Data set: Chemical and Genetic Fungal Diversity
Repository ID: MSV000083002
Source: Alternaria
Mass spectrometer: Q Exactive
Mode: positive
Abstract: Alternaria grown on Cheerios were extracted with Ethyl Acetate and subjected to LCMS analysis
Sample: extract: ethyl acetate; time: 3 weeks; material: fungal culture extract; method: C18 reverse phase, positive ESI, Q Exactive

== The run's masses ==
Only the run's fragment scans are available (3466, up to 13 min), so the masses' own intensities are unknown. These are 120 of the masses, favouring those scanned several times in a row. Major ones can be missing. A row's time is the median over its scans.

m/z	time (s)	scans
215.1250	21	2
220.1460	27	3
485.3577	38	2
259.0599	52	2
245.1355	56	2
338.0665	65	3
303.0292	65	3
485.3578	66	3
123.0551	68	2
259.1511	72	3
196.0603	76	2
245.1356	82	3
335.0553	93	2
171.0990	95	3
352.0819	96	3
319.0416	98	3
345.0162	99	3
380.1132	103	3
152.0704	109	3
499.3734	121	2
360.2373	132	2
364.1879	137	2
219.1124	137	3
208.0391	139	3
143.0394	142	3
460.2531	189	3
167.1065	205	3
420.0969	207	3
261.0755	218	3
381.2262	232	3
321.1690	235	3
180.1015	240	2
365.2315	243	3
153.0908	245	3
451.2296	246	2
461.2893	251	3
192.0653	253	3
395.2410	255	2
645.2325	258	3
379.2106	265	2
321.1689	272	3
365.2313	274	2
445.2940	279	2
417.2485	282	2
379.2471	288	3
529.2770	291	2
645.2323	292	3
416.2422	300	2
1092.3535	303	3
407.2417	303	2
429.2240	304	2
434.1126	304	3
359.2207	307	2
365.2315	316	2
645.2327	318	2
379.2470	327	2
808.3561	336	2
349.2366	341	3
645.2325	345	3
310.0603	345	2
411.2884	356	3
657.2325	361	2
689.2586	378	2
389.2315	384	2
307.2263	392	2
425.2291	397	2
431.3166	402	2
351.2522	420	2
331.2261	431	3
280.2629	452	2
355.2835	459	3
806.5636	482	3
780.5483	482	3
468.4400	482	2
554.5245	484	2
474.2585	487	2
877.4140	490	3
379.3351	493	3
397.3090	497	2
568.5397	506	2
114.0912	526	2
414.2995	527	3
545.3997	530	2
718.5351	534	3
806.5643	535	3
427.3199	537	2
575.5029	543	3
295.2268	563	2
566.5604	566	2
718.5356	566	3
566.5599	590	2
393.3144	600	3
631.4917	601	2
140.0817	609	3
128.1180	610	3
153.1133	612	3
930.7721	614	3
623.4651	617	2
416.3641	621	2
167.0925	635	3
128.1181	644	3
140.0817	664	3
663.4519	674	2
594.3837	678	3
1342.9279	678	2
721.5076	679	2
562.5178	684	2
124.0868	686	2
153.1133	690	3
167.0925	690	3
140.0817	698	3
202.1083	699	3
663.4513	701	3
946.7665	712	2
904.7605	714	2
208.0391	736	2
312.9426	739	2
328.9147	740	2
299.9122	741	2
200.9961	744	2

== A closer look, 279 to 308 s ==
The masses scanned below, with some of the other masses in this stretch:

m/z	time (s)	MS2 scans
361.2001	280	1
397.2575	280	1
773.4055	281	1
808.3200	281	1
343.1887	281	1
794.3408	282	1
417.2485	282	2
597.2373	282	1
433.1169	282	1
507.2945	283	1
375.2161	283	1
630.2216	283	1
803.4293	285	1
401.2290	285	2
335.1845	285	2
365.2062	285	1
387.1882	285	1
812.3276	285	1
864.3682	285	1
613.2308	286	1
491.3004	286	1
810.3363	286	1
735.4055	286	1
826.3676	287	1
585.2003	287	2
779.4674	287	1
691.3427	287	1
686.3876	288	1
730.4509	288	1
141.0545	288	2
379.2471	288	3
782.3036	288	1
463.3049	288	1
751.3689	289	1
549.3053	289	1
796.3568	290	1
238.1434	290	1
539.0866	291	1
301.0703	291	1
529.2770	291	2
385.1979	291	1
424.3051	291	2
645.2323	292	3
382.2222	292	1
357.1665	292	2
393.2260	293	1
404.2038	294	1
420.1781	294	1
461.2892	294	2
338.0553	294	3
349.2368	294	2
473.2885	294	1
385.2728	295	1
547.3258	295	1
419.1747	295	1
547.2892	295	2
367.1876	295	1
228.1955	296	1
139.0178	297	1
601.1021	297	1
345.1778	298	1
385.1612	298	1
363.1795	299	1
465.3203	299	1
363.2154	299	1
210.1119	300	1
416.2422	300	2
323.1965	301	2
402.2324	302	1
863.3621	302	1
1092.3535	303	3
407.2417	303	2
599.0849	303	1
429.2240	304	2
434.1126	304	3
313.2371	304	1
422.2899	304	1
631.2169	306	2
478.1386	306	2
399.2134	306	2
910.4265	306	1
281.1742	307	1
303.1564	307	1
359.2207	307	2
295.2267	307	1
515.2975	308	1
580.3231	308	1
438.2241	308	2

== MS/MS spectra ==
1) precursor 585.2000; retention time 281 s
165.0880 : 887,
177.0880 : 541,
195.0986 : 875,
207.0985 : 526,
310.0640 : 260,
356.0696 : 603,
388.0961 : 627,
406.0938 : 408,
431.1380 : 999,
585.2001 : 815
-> Ion C29H26FN8O5+; neutral C29H25FN8O5, RDBE 21; structure open.
Annotated peaks: 585.2001 = C29H26FN8O5+ precursor | 207.0985 = C8H11N6O+ | 195.0986 = C7H11N6O+ | 177.0880 = C7H9N6+ | 165.0880 = C6H9N6+

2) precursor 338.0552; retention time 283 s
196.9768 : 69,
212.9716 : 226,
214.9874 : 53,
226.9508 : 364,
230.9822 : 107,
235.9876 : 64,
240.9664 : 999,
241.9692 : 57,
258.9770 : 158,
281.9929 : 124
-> Reads as inorganic or metal-containing ion.

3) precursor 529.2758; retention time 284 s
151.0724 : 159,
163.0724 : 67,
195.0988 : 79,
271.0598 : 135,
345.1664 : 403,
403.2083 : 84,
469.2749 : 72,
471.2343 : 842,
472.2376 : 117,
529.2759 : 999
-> Ion C28H42NaO8+, likely [M+Na]+ of C28H42O8; structure open.
Annotated peaks: 529.2759 = C28H42NaO8+ precursor | 471.2343 = C25H36NaO7+ loss of C3H6O | 403.2083 = C21H32NaO6+ | 345.1664 = C18H26NaO5+ | 271.0598 = C15H11O5+ | 195.0988 = C9H16NaO3+ | 163.0724 = C8H12NaO2+ | 151.0724 = C7H12NaO2+

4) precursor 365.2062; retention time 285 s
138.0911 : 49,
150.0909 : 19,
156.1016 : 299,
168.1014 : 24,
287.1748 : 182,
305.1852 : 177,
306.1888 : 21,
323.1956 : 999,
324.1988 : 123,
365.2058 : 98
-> Tentative composition C19H29N2O5+.
Annotated peaks: 365.2058 = C19H29N2O5+ precursor | 323.1956 = C17H27N2O4+ loss of C2H2O | 305.1852 = C17H25N2O3+ loss of C2H4O2 | 287.1748 = C17H23N2O2+ loss of C2H6O3 | 156.1016 = C8H14NO2+ | 138.0911 = C8H12NO+

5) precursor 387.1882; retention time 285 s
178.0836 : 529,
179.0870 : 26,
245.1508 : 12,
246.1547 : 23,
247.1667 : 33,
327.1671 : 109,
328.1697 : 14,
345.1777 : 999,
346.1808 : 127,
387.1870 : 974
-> Neutral losses: C2H2O to 345.1777, C2H4O2 to 327.1671. Candidate ion formulas, none certain: C19H28N2NaO5+, score 0.08. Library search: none.

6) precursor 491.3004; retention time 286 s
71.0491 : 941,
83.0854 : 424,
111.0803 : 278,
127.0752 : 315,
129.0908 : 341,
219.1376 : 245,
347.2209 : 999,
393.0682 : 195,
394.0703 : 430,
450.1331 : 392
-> Tentative composition C28H43O7+. A better scan would help confirm this.
Annotated peaks: 347.2209 = C21H31O4+ | 219.1376 = C14H19O2+ | 129.0908 = C7H13O2+ | 127.0752 = C7H11O2+ | 111.0803 = C7H11O+ | 83.0854 = C6H11+ | 71.0491 = C4H7O+

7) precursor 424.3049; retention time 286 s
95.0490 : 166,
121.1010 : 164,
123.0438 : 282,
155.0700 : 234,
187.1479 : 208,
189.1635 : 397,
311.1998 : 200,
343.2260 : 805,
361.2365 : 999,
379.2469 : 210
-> Ion formula C24H42NO5+; adduct and structure open. Class: Prenol lipids.
Annotated peaks: 379.2469 = C22H35O5+ loss of C2H7N | 361.2365 = C22H33O4+ | 343.2260 = C22H31O3+ | 311.1998 = C21H27O2+ | 189.1635 = C14H21+ | 187.1479 = C14H19+ | 155.0700 = C8H11O3+ | 123.0438 = C7H7O2+ | 121.1010 = C9H13+ | 95.0490 = C6H7O+

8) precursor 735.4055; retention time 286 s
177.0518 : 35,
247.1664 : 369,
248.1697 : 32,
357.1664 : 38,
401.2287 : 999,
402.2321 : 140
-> Ion C41H60NaO10+, likely [M+Na]+ of C41H60O10; structure open. This ion alone may not settle the call.
Annotated peaks: 401.2287 = C22H34NaO5+ | 247.1664 = C14H24NaO2+

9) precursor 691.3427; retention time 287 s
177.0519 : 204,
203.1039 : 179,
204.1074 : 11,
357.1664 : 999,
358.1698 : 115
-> Ion C38H52NaO10+, likely [2M+Na]+ of C19H26O5; structure open. This ion alone may not settle the call.
Annotated peaks: 357.1664 = C19H26NaO5+ | 203.1039 = C11H16NaO2+ | 177.0519 = C8H10NaO3+

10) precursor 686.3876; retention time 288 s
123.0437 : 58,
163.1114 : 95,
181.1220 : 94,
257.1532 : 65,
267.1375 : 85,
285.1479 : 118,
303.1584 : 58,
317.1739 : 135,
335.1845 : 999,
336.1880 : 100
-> Elutes with scan 9, and together they fit one molecule, C19H26O5, as [2M+Na]+ there and [2M+NH4]+ here. So this ion is probably C38H56NO10+.
Annotated peaks: 335.1845 = C19H27O5+ | 317.1739 = C19H25O4+ | 303.1584 = C18H23O4+ | 285.1479 = C18H21O3+ | 267.1375 = C18H19O2+ | 257.1532 = C17H21O2+ | 181.1220 = C11H17O2+ | 163.1114 = C11H15O+ | 123.0437 = C7H7O2+

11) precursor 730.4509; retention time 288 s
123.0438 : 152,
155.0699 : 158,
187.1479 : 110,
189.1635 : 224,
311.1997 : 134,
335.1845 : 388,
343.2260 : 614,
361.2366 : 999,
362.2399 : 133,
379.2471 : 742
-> Appears at about the same time as scan 8, and together they fit one molecule, C41H60O10, as [M+Na]+ there and [M+NH4]+ here. So this ion is probably C41H64NO10+.
Annotated peaks: 379.2471 = C22H35O5+ | 361.2366 = C22H33O4+ | 343.2260 = C22H31O3+ | 335.1845 = C19H27O5+ | 311.1997 = C21H27O2+ | 189.1635 = C14H21+ | 187.1479 = C14H19+ | 155.0699 = C8H11O3+ | 123.0438 = C7H7O2+

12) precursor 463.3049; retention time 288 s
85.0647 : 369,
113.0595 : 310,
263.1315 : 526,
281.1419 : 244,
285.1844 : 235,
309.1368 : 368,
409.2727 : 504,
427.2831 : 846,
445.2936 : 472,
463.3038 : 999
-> Ion C27H43O6+, likely [M+H]+ of C27H42O6; structure open. Class: Steroids and steroid derivatives.
Annotated peaks: 463.3038 = C27H43O6+ precursor | 445.2936 = C27H41O5+ loss of H2O | 427.2831 = C27H39O4+ loss of 2 H2O | 409.2727 = C27H37O3+ loss of 3 H2O | 285.1844 = C19H25O2+ | 113.0595 = C6H9O2+ | 85.0647 = C5H9O+

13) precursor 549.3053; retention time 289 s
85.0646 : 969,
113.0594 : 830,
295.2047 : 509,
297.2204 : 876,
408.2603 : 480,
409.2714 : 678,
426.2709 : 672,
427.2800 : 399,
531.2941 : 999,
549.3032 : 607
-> Ion C30H45O9+, likely [M+H]+ of C30H44O9; structure open. Class: Steroids and steroid derivatives.
Annotated peaks: 549.3032 = C30H45O9+ precursor | 531.2941 = C30H43O8+ loss of H2O | 297.2204 = C21H29O+ | 295.2047 = C21H27O+ | 113.0594 = C6H9O2+ | 85.0646 = C5H9O+

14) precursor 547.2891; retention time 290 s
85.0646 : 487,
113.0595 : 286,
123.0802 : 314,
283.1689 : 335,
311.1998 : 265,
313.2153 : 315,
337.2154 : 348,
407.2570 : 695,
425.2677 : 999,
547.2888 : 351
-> Tentative composition C30H43O9+.
Annotated peaks: 547.2888 = C30H43O9+ precursor | 425.2677 = C27H37O4+ | 407.2570 = C27H35O3+ | 337.2154 = C23H29O2+ | 313.2153 = C21H29O2+ | 311.1998 = C21H27O2+ | 283.1689 = C19H23O2+ | 123.0802 = C8H11O+ | 113.0595 = C6H9O2+ | 85.0646 = C5H9O+

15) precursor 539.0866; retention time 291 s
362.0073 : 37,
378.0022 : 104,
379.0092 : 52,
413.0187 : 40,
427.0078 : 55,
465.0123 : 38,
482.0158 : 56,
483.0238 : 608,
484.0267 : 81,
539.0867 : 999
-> Formula C22H12F2N8O7 ([M+H]+), rings plus double bonds: 20. No structure assigned.

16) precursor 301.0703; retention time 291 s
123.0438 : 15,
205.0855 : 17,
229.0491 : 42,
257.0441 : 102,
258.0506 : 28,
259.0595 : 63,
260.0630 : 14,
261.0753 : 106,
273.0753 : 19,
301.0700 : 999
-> Ion formula C16H13O6+; adduct and structure open.
Annotated peaks: 301.0700 = C16H13O6+ precursor | 273.0753 = C15H13O5+ loss of CO | 259.0595 = C14H11O5+ loss of C2H2O | 257.0441 = C14H9O5+ loss of C2H4O | 229.0491 = C13H9O4+ loss of C3H4O2 | 123.0438 = C7H7O2+

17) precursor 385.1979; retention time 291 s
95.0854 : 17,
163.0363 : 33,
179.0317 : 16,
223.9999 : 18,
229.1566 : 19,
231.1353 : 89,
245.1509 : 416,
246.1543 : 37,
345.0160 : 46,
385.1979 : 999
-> Ion C21H30NaO5+, likely [M+Na]+ of C21H30O5; structure open.
Annotated peaks: 385.1979 = C21H30NaO5+ precursor | 245.1509 = C14H22NaO2+ | 231.1353 = C13H20NaO2+ | 229.1566 = C14H22NaO+ | 163.0363 = C7H8NaO3+ | 95.0854 = C7H11+

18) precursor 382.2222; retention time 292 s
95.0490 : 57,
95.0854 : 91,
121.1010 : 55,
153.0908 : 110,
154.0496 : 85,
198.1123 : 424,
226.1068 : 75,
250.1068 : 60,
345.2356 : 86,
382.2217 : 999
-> Tentative composition C20H32NO6+.
Annotated peaks: 382.2217 = C20H32NO6+ precursor | 250.1068 = C13H16NO4+ | 226.1068 = C11H16NO4+ | 198.1123 = C10H16NO3+ | 154.0496 = C7H8NO3+ | 153.0908 = C9H13O2+ | 121.1010 = C9H13+ | 95.0854 = C7H11+ | 95.0490 = C6H7O+

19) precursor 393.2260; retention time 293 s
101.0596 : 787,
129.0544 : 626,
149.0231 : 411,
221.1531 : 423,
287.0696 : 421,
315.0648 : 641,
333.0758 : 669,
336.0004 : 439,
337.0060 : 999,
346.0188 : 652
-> Ion C22H33O6+, likely [M+H]+ of C22H32O6; structure open. A better scan would help confirm this.
Annotated peaks: 221.1531 = C14H21O2+ | 149.0231 = C8H5O3+ | 129.0544 = C6H9O3+ | 101.0596 = C5H9O2+

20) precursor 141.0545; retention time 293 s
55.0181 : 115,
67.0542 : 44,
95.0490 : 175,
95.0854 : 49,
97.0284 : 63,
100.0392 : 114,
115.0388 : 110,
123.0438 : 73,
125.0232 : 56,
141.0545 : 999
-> Neutral losses: H2O to 123.0438, CH2O2 to 95.0490, C2H2O3 to 67.0542. Small ions: 125.0232 C6H5O3+, 123.0438 C7H7O2+, 115.0388 C5H7O3+, 100.0392 C4H6NO2+, 97.0284 C5H5O2+, 95.0490 C6H7O+, 67.0542 C5H7+, 55.0181 C3H3O+. No confident formula. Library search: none.

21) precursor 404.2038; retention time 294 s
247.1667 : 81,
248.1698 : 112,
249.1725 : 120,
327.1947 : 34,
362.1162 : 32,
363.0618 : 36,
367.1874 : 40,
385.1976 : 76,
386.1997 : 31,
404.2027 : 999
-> Tentative composition C20H31NNaO6+.
Annotated peaks: 404.2027 = C20H31NNaO6+ precursor | 249.1725 = C15H23NO2+• | 247.1667 = C14H24NaO2+

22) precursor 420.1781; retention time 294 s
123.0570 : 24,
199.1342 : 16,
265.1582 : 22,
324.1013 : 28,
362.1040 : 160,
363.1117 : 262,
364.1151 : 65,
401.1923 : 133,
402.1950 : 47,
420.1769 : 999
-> Tentative composition C23H27NNaO5+. A better scan would help confirm this.

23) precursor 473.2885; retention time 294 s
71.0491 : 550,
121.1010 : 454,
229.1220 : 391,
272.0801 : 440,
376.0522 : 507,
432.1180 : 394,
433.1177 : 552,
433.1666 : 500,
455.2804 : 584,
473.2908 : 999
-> Tentative composition C28H41O6+.
Annotated peaks: 473.2908 = C28H41O6+ precursor | 229.1220 = C15H17O2+ | 121.1010 = C9H13+ | 71.0491 = C4H7O+

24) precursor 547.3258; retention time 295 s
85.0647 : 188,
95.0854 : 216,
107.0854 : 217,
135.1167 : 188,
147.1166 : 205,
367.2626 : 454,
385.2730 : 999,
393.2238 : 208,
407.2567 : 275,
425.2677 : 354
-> Ion C31H47O8+, likely [M+H]+ of C31H46O8; structure open. A better scan would help confirm this.
Annotated peaks: 425.2677 = C27H37O4+ | 385.2730 = C25H37O3+ | 367.2626 = C25H35O2+ | 147.1166 = C11H15+ | 135.1167 = C10H15+ | 107.0854 = C8H11+ | 95.0854 = C7H11+ | 85.0647 = C5H9O+

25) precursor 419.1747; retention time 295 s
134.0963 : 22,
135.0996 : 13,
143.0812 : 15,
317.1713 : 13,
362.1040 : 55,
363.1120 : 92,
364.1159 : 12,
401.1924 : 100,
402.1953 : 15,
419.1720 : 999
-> Neutral losses: C4H8 to 363.1120. Small ions: 143.0812 C6H11N2O2+, 134.0963 C9H12N+. No confident formula. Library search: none.

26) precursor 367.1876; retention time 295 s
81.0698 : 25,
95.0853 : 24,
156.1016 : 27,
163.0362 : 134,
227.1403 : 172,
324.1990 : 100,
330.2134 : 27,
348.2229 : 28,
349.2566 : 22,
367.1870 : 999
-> Ion C21H28NaO4+, likely [M+Na]+ of C21H28O4; structure open. A better scan would help confirm this.
Annotated peaks: 367.1870 = C21H28NaO4+ precursor | 227.1403 = C14H20NaO+ | 163.0362 = C7H8NaO3+ | 95.0853 = C7H11+ | 81.0698 = C6H9+
Ranked candidates for C21H28O4 [M+Na]+: CC1CC(=O)C2=C(O1)OC1(C)CCC3C(C)(C)C=CC(=O)C3(C)C1C2 (0.05) | CC1CC2=C(CC3C(C)(CCC4C(C)(C)C=CC(=O)C43C)O2)C(=O)O1 (0.03) | CC(C=O)=CCCC(C)C1=CCC2(C)OC3=C(CC12)C(=O)CCC3O (0.03) | other (0.89)

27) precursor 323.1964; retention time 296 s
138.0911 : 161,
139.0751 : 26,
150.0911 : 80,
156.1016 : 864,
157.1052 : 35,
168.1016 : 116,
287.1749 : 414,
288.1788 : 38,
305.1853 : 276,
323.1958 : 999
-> Tentative composition C17H27N2O4+.
Annotated peaks: 323.1958 = C17H27N2O4+ precursor | 305.1853 = C17H25N2O3+ loss of H2O | 287.1749 = C17H23N2O2+ loss of 2 H2O | 168.1016 = C9H14NO2+ | 156.1016 = C8H14NO2+ | 150.0911 = C9H12NO+ | 138.0911 = C8H12NO+

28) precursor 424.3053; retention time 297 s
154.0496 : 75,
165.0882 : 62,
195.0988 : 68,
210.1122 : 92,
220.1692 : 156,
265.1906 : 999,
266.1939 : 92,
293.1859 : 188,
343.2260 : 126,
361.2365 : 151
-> Ion formula C24H42NO5+; adduct and structure open. A better scan would help confirm this.

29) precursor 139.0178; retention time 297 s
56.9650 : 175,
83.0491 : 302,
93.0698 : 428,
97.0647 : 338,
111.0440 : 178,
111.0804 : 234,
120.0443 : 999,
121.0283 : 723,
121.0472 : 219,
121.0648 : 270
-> Likely calcium adduct ion: CaC4H7N2O+. A better scan would help confirm this.

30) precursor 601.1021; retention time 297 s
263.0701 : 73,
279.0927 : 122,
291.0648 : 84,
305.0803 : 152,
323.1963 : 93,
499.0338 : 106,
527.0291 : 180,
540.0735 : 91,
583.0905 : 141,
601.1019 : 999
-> Neutral losses: H2O to 583.0905. Candidate ion formulas, none certain: C29H21N4O9S+, score 0.13. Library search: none.

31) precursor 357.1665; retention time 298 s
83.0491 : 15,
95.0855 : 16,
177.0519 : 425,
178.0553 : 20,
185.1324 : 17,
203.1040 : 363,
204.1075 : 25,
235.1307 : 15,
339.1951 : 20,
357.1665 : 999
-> Appears at about the same time as scan 9, and the two masses fit one molecule, C19H26O5, as [2M+Na]+ there and [M+Na]+ here. That would make the ion C19H26NaO5+.
Annotated peaks: 357.1665 = C19H26NaO5+ precursor | 203.1040 = C11H16NaO2+ | 185.1324 = C14H17+ | 177.0519 = C8H10NaO3+

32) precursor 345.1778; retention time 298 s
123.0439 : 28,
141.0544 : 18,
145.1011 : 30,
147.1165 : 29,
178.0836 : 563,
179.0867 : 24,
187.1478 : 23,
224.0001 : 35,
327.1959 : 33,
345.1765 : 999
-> Tentative composition C17H26N2NaO4+. This ion alone may not settle the call.
Annotated peaks: 345.1765 = C17H26N2NaO4+ precursor | 187.1478 = C14H19+ | 178.0836 = C8H13NNaO2+ | 147.1165 = C11H15+ | 145.1011 = C11H13+ | 123.0439 = C7H7O2+

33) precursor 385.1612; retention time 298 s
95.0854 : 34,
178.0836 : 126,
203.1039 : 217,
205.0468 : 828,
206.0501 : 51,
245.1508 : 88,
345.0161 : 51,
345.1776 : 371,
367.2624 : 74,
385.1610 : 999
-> Ion C20H26NaO6+, likely [M+Na]+ of C20H26O6; structure open.
Annotated peaks: 385.1610 = C20H26NaO6+ precursor | 245.1508 = C14H22NaO2+ | 205.0468 = C9H10NaO4+ | 203.1039 = C11H16NaO2+ | 95.0854 = C7H11+

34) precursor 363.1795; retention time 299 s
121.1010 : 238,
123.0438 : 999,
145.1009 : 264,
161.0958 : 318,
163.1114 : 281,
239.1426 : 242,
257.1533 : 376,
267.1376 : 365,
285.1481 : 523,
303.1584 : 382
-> Appears at about the same time as scan 33, and the two masses fit one molecule, C20H26O6, as [M+Na]+ there and [M+H]+ here. So this ion is probably C20H27O6+.
Annotated peaks: 303.1584 = C18H23O4+ loss of C2H4O2 | 285.1481 = C18H21O3+ loss of C2H6O3 | 267.1376 = C18H19O2+ | 257.1533 = C17H21O2+ | 239.1426 = C17H19O+ | 163.1114 = C11H15O+ | 161.0958 = C11H13O+ | 145.1009 = C11H13+ | 123.0438 = C7H7O2+ | 121.1010 = C9H13+

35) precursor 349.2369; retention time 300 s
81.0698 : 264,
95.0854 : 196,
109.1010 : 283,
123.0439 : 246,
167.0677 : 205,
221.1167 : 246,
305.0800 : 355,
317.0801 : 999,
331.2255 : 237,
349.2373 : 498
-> Ion C21H33O4+, likely [M+H]+ of C21H32O4; structure open. Class: Prenol lipids.
Annotated peaks: 349.2373 = C21H33O4+ precursor | 331.2255 = C21H31O3+ loss of H2O | 221.1167 = C13H17O3+ | 123.0439 = C7H7O2+ | 109.1010 = C8H13+ | 95.0854 = C7H11+ | 81.0698 = C6H9+

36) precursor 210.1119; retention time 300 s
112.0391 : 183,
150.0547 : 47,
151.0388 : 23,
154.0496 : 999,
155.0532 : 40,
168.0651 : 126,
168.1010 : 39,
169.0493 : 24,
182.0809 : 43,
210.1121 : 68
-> Ion C11H16NO3+, likely [M+H]+ of C11H15NO3; structure open.
Annotated peaks: 210.1121 = C11H16NO3+ precursor | 182.0809 = C9H12NO3+ loss of C2H4 | 168.0651 = C8H10NO3+ loss of C3H6 | 154.0496 = C7H8NO3+ loss of C4H8 | 150.0547 = C8H8NO2+ loss of C3H8O | 112.0391 = C5H6NO2+ loss of C6H10O

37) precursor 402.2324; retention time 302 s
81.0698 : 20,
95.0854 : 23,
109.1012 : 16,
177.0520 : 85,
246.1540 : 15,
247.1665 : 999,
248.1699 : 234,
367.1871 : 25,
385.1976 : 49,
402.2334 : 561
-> Ion C22H34NaO5+, likely [M+Na]+ of C22H34O5; structure open. The selected precursor is its M+1 isotope peak.

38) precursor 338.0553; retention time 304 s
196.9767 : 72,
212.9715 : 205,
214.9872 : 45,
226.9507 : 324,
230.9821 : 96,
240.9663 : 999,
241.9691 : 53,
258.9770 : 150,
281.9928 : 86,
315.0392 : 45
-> Reads as inorganic or metal-containing ion.

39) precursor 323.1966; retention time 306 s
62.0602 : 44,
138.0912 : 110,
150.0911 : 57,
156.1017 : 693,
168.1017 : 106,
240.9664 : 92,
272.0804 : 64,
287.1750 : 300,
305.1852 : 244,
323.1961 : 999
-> Tentative composition C17H27N2O4+.
Annotated peaks: 323.1961 = C17H27N2O4+ precursor | 305.1852 = C17H25N2O3+ loss of H2O | 287.1750 = C17H23N2O2+ loss of 2 H2O | 168.1017 = C9H14NO2+ | 156.1017 = C8H14NO2+ | 150.0911 = C9H12NO+ | 138.0912 = C8H12NO+ | 62.0602 = C2H8NO+

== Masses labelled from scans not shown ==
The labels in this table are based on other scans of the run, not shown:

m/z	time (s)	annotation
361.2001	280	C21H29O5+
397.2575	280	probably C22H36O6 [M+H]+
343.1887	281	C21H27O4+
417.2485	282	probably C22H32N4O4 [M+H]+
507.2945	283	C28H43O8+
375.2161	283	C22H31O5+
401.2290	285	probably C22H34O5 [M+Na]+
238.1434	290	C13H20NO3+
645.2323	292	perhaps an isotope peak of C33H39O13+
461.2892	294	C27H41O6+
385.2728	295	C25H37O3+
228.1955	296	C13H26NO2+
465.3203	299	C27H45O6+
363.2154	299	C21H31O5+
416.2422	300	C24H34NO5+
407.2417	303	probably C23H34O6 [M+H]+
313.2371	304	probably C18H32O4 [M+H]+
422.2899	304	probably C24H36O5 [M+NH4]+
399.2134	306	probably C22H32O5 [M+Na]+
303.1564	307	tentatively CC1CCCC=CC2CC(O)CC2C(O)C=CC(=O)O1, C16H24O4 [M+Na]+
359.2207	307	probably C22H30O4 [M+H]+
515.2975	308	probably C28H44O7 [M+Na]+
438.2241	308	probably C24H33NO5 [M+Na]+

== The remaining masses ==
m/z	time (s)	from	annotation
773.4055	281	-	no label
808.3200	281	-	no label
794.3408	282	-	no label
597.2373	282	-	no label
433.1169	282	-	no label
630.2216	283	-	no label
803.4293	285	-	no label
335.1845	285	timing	probably [M+H]+ of the molecule that gives 686.3876 (C19H26O5)
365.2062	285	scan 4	tentatively C19H29N2O5+
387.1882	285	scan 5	no label
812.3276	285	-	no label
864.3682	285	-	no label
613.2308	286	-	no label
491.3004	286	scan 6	tentatively C28H43O7+
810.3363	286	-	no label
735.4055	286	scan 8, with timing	probably [M+Na]+ of the molecule that gives 730.4509 (C41H60O10)
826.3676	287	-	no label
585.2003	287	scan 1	C29H26FN8O5+
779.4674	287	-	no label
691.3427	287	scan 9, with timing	probably [2M+Na]+ of the molecule that gives 357.1665 (C19H26O5)
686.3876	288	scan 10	probably C19H26O5 [2M+NH4]+
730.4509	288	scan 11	probably C41H60O10 [M+NH4]+
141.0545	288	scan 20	no label
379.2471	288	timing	probably [M+H]+ of the molecule that gives 401.2290 (C22H34O5)
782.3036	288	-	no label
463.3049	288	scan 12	probably C27H42O6 [M+H]+
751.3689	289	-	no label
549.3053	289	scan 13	probably C30H44O9 [M+H]+
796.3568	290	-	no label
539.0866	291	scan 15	probably C22H12F2N8O7 [M+H]+
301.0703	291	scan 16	C16H13O6+
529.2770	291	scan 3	probably C28H42O8 [M+Na]+
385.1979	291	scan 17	probably C21H30O5 [M+Na]+
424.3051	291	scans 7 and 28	C24H42NO5+
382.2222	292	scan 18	tentatively C20H32NO6+
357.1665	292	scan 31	probably C19H26O5 [M+Na]+
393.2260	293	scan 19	probably C22H32O6 [M+H]+
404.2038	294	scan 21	tentatively C20H31NNaO6+
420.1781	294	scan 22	tentatively C23H27NNaO5+
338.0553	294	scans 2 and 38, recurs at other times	probably an inorganic or metal-containing ion (perhaps background, or a peak's tail)
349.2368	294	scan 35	probably C21H32O4 [M+H]+
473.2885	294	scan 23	tentatively C28H41O6+
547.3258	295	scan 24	probably C31H46O8 [M+H]+
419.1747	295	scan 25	no label
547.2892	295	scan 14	tentatively C30H43O9+
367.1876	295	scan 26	probably C21H28O4 [M+Na]+
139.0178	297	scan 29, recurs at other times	probably a calcium adduct ion (perhaps background, or a peak's tail)
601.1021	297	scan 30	no label
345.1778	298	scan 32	tentatively C17H26N2NaO4+
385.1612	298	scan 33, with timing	probably [M+Na]+ of the molecule that gives 363.1795 (C20H26O6)
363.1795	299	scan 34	probably C20H26O6 [M+H]+
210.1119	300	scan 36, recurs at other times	probably C11H15NO3 [M+H]+ (perhaps background, or a peak's tail)
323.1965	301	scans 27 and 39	tentatively C17H27N2O4+
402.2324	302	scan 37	perhaps an isotope peak of C22H34NaO5+
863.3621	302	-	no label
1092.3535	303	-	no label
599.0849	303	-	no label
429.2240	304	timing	probably [M+Na]+ of the molecule that gives 407.2417 (C23H34O6)
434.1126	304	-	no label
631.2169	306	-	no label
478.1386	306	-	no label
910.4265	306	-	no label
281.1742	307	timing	probably [M+H]+ of the molecule that gives 303.1564 (tentatively CC1CCCC=CC2CC(O)CC2C(O)C=CC(=O)O1)
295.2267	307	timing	probably [M+H-H2O]+ of the molecule that gives 313.2371 (C18H32O4)
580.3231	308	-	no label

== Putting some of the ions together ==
- At 285 s, 2 masses probably come from one molecule, C22H34O5: 401.2290 [M+Na]+ and 379.2471 [M+H]+.
- At 288 s, 2 masses probably come from one molecule, C19H26O5: 686.3876 [2M+NH4]+ and 335.1845 [M+H]+.
- At 288 s, 2 masses probably come from one molecule, C41H60O10: 730.4509 [M+NH4]+ and 735.4055 [M+Na]+.
- At 292 s, 2 masses probably come from one molecule, C19H26O5: 357.1665 [M+Na]+ and 691.3427 [2M+Na]+.
- At 299 s, 2 masses probably come from one molecule, C20H26O6: 363.1795 [M+H]+ and 385.1612 [M+Na]+.
- At 303 s, 2 masses probably come from one molecule, C23H34O6: 407.2417 [M+H]+ and 429.2240 [M+Na]+.
- At 304 s, 2 masses probably come from one molecule, C18H32O4: 313.2371 [M+H]+ and 295.2267 [M+H-H2O]+.
- At 307 s, 2 masses probably come from one molecule, tentatively CC1CCCC=CC2CC(O)CC2C(O)C=CC(=O)O1 (C16H24O4): 303.1564 [M+Na]+ and 281.1742 [M+H]+.